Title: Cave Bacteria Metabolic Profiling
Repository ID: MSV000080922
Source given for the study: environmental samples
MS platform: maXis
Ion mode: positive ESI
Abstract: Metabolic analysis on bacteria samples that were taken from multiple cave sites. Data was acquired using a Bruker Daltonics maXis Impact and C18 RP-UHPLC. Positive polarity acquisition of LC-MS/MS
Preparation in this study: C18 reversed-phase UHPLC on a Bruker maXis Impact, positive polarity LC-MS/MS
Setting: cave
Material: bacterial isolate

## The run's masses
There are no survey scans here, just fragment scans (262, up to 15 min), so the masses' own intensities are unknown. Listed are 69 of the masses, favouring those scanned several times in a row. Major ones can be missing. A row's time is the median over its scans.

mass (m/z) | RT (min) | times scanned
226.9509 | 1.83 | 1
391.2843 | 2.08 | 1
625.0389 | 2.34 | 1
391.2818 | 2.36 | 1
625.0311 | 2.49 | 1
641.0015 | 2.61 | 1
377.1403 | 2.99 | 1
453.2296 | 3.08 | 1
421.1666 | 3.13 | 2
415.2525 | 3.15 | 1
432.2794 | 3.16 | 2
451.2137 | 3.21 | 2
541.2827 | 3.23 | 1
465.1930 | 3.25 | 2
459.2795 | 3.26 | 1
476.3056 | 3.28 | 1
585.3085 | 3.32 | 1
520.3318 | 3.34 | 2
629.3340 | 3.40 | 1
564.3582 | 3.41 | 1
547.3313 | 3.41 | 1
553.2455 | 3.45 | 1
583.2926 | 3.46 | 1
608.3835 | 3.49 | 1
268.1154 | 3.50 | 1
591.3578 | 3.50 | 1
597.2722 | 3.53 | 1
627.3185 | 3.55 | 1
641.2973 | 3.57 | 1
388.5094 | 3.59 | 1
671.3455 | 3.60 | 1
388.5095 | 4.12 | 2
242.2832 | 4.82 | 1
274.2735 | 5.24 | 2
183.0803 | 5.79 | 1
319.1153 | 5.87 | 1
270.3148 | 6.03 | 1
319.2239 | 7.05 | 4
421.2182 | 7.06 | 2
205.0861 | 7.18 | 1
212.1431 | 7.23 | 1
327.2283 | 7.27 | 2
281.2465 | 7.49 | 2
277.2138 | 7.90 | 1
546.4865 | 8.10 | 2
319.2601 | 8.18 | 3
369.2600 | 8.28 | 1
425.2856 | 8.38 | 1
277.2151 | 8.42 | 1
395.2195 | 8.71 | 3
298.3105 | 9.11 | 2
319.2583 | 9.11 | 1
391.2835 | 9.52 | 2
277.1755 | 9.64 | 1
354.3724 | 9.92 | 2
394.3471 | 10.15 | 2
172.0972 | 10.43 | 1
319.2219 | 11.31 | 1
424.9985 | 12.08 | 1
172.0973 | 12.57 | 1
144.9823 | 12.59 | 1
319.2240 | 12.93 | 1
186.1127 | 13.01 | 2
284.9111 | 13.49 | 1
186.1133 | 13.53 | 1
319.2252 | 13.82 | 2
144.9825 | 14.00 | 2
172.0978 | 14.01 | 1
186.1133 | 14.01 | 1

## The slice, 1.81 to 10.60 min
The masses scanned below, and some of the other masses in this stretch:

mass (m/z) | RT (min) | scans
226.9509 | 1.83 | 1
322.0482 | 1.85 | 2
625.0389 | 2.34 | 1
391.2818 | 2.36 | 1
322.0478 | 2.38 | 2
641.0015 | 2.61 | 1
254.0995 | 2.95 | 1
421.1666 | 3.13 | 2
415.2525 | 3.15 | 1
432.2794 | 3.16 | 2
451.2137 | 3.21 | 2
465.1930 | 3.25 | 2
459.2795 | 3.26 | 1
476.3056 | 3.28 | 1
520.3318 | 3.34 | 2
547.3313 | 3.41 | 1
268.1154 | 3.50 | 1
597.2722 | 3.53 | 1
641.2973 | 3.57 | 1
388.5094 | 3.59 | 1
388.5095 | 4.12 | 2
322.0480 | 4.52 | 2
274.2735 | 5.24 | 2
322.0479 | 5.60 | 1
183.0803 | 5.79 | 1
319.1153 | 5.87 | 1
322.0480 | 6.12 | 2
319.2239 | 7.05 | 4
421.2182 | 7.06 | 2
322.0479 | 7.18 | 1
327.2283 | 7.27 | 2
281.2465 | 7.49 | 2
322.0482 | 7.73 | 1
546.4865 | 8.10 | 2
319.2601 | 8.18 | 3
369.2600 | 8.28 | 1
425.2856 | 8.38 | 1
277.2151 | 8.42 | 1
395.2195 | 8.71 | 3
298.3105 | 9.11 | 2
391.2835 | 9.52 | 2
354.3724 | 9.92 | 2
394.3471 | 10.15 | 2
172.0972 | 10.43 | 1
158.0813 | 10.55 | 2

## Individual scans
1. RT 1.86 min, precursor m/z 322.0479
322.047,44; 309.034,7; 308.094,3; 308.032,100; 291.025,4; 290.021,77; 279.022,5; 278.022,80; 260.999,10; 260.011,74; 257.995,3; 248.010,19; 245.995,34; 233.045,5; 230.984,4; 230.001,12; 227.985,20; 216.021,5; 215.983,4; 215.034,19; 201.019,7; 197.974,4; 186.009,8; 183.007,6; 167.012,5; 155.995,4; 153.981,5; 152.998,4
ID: Precursor loses CH4O to 290.021. Candidate ion formulas, none certain: C13H12N3O5S+, score 0.42.

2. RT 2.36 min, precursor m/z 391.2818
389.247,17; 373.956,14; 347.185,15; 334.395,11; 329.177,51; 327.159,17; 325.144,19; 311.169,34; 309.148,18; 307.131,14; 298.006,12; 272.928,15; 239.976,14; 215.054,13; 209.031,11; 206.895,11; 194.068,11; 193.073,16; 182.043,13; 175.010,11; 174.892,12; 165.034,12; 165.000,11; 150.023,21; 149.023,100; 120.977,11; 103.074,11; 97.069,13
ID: Tentative composition C24H39O4+. A better scan would help confirm this. Much of the strong signal is not assigned to this ion.

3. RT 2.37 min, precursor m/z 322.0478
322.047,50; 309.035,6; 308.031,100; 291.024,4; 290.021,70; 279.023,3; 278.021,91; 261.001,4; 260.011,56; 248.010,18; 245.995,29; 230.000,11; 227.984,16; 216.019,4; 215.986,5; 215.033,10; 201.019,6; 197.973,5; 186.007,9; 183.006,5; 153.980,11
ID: Precursor loses CH4O to 290.021. Candidate ion formulas, none certain: C13H12N3O5S+, score 0.39.

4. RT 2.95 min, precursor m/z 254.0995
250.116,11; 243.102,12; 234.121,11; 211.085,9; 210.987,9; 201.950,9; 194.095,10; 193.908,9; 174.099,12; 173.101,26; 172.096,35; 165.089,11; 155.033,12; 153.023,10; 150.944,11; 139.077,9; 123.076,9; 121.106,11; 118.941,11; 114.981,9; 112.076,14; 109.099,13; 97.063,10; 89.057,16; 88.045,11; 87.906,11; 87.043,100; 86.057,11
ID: Tentative composition C10H17NNaO5+.
Annotated peaks:
87.043 C4H7O2+
112.076 C6H10NO+
139.077 C8H11O2+
165.089 C8H14NaO2+
Possible structures for C10H17NO5 [M+Na]+ (probability):
2-[acetyl(2-acetyloxyethyl)amino]ethyl acetate, CC(=O)OCCN(CCOC(C)=O)C(C)=O (38%)
none of these (62%)

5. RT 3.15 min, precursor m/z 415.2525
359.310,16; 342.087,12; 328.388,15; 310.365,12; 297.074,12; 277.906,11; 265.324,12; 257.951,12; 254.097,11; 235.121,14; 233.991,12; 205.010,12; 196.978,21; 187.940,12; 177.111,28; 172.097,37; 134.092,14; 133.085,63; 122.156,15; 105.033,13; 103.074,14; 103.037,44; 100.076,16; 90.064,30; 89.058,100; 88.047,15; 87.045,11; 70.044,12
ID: [M+H]+ of C18H38O10, probably Nonaethylene glycol, OCCOCCOCCOCCOCCOCCOCCOCCOCCO. Much of the strong signal is not assigned to this ion.

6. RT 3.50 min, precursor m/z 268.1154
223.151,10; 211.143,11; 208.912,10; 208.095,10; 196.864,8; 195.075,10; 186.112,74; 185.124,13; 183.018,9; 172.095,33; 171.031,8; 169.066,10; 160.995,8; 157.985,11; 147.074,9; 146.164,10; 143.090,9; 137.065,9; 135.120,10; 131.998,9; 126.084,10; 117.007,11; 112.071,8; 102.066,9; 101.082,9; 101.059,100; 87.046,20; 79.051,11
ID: Precursor loses C2H4O2 to 208.095. Fragments with one fitting formula: 87.046 C4H7O2+.

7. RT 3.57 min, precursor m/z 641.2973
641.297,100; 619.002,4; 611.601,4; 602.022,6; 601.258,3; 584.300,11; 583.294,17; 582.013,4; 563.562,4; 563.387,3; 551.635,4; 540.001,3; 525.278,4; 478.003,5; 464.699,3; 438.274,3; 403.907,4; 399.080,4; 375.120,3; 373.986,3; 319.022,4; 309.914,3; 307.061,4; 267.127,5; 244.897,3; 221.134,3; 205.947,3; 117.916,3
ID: Tentative composition C34H42N4NaO7+. Another ion of the same compound would help confirm this.
Annotated peaks:
221.134 C17H17+
267.127 C15H15N4O+
399.080 C22H16NaO6+
601.258 C31H38N4NaO7+
641.297 C34H42N4NaO7+ precursor

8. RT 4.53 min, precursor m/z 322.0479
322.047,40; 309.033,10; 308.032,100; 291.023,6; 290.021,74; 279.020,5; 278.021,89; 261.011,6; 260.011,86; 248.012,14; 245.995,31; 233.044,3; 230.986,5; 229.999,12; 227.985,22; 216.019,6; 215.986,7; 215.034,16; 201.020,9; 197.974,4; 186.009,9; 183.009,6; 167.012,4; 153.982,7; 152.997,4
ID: Precursor loses CH4O to 290.021. Candidate ion formulas, none certain: C13H12N3O5S+, score 0.34.

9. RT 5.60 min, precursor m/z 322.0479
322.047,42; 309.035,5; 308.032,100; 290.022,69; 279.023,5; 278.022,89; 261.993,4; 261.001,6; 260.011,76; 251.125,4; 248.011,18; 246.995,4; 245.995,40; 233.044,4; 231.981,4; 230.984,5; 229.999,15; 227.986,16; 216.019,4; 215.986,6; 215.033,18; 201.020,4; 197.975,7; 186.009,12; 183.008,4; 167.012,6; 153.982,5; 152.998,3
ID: Precursor loses CH4O to 290.022. Candidate ion formulas, none certain: C13H12N3O5S+, score 0.51. The first would be C13H11N3O5S as [M+H]+. Assuming C13H12N3O5S+: fragments: 308.032 C12H10N3O5S+, 290.022 C12H8N3O4S+, 278.022 C11H8N3O4S+, 260.011 C11H6N3O3S+, 248.011 C10H6N3O3S+, 233.044 C12H9O5+, 215.033 C12H7O4+, 153.982 C2H4NO5S+.

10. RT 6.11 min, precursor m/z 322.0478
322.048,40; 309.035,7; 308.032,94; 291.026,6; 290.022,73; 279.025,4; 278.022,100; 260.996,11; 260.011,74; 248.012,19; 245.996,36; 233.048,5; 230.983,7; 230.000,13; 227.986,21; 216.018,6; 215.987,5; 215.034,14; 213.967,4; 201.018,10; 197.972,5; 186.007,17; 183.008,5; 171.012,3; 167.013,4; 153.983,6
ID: Precursor loses CH4O to 290.022. Candidate ion formulas, none certain: C15H13ClNO5+, score 0.19.

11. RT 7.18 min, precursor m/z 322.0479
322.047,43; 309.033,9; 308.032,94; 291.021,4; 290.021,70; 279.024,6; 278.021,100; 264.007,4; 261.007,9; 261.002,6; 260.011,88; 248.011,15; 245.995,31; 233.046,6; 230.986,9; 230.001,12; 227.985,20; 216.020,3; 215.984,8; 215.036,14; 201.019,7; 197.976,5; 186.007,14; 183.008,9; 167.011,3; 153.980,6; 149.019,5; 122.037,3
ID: Precursor loses CH4O to 290.021. Candidate ion formulas, none certain: C13H12N3O5S+, score 0.40; C15H13ClNO5+, score 0.08.

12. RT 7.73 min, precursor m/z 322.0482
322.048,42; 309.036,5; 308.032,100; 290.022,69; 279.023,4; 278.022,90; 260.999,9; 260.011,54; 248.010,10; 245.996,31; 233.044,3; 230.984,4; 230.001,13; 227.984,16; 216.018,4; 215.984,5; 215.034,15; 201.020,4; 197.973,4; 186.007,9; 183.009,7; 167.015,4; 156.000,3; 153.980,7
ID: Precursor loses CH4O to 290.022. Candidate ion formulas, none certain: C13H12N3O5S+, score 0.54. The first would be C13H11N3O5S as [M+H]+. Assuming C13H12N3O5S+: assigned product ions: 308.032 C12H10N3O5S+, 290.022 C12H8N3O4S+, 278.022 C11H8N3O4S+, 260.011 C11H6N3O3S+, 248.010 C10H6N3O3S+, 215.034 C12H7O4+, 167.015 C8H7O2S+, 153.980 C2H4NO5S+.

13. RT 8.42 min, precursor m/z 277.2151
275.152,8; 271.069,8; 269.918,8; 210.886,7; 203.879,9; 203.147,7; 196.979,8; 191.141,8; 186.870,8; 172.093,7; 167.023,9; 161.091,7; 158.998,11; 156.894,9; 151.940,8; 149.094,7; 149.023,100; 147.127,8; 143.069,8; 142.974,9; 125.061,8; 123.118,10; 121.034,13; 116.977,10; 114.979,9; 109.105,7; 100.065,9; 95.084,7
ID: Fragments with one fitting formula: 123.118 C9H15+.

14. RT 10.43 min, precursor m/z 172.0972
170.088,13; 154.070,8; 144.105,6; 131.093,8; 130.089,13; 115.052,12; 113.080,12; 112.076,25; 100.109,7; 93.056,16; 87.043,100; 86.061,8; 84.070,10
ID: C8H14NO3+; most likely C8H13NO3 as [M+H]+. No structure assigned. A better scan would help confirm this.
Annotated peaks:
86.061 C4H8NO+
87.043 C4H7O2+
93.056 C3H9O3+
112.076 C6H10NO+

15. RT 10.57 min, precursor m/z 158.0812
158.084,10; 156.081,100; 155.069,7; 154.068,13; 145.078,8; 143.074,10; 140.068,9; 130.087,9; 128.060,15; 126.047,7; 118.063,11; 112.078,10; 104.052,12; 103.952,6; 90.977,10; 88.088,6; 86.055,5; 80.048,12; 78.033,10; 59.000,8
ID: Tentative composition C7H12NO3+. Much of the strong signal is not assigned to this ion.

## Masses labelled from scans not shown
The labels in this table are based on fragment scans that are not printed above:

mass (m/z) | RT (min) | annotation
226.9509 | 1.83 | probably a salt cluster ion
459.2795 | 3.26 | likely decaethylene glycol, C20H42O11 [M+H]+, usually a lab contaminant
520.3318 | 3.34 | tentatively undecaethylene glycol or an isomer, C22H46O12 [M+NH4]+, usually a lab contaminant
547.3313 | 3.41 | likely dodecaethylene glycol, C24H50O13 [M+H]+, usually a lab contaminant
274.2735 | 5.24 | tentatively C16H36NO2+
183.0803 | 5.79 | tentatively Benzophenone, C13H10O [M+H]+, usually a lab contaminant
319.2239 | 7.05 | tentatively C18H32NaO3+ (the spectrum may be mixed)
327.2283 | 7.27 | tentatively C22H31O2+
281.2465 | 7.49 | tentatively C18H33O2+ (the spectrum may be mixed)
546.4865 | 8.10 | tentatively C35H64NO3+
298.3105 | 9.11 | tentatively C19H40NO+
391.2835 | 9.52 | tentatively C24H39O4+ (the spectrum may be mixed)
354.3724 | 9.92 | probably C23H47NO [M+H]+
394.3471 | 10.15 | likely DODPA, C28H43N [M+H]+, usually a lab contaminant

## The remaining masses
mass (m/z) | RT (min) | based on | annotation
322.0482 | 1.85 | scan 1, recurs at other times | unassigned (perhaps background, or a peak's tail)
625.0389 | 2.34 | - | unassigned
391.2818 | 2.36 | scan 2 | tentatively C24H39O4+ (the spectrum may be mixed)
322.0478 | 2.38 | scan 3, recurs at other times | unassigned (perhaps background, or a peak's tail)
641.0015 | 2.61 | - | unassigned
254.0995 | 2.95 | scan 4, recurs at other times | tentatively C10H17NNaO5+ (perhaps background, or a peak's tail)
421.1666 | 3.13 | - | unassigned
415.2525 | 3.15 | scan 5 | likely Nonaethylene glycol, C18H38O10 [M+H]+ (the spectrum may be mixed), usually a lab contaminant
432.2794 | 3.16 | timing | probably [M+NH4]+ of the molecule that gives 415.2525 (likely Nonaethylene glycol), usually a lab contaminant
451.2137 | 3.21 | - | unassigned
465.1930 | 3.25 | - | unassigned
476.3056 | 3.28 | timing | probably [M+NH4]+ of the molecule that gives 459.2795 (likely decaethylene glycol), usually a lab contaminant
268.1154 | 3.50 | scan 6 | unassigned
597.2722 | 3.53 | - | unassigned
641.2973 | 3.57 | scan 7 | tentatively C34H42N4NaO7+
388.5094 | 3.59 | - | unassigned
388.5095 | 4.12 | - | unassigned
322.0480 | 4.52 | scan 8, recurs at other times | unassigned (perhaps background, or a peak's tail)
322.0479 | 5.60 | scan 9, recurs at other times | unassigned (perhaps background, or a peak's tail)
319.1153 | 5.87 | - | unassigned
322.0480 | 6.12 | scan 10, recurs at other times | unassigned (perhaps background, or a peak's tail)
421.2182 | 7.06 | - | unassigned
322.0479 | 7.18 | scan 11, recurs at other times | unassigned (perhaps background, or a peak's tail)
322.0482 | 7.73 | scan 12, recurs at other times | unassigned (perhaps background, or a peak's tail)
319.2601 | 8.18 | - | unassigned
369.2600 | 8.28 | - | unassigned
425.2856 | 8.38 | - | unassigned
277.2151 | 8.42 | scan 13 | unassigned
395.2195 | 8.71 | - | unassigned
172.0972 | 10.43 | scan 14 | probably C8H13NO3 [M+H]+
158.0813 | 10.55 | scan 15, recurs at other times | tentatively C7H12NO3+ (the spectrum may be mixed) (perhaps background, or a peak's tail)

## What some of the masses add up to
- At 3.15 min, 2 masses probably come from one molecule, likely Nonaethylene glycol (C18H38O10), usually a lab contaminant: 415.2525 [M+H]+ and 432.2794 [M+NH4]+.
- At 3.26 min, 2 masses probably come from one molecule, likely decaethylene glycol (C20H42O11), usually a lab contaminant: 459.2795 [M+H]+ and 476.3056 [M+NH4]+.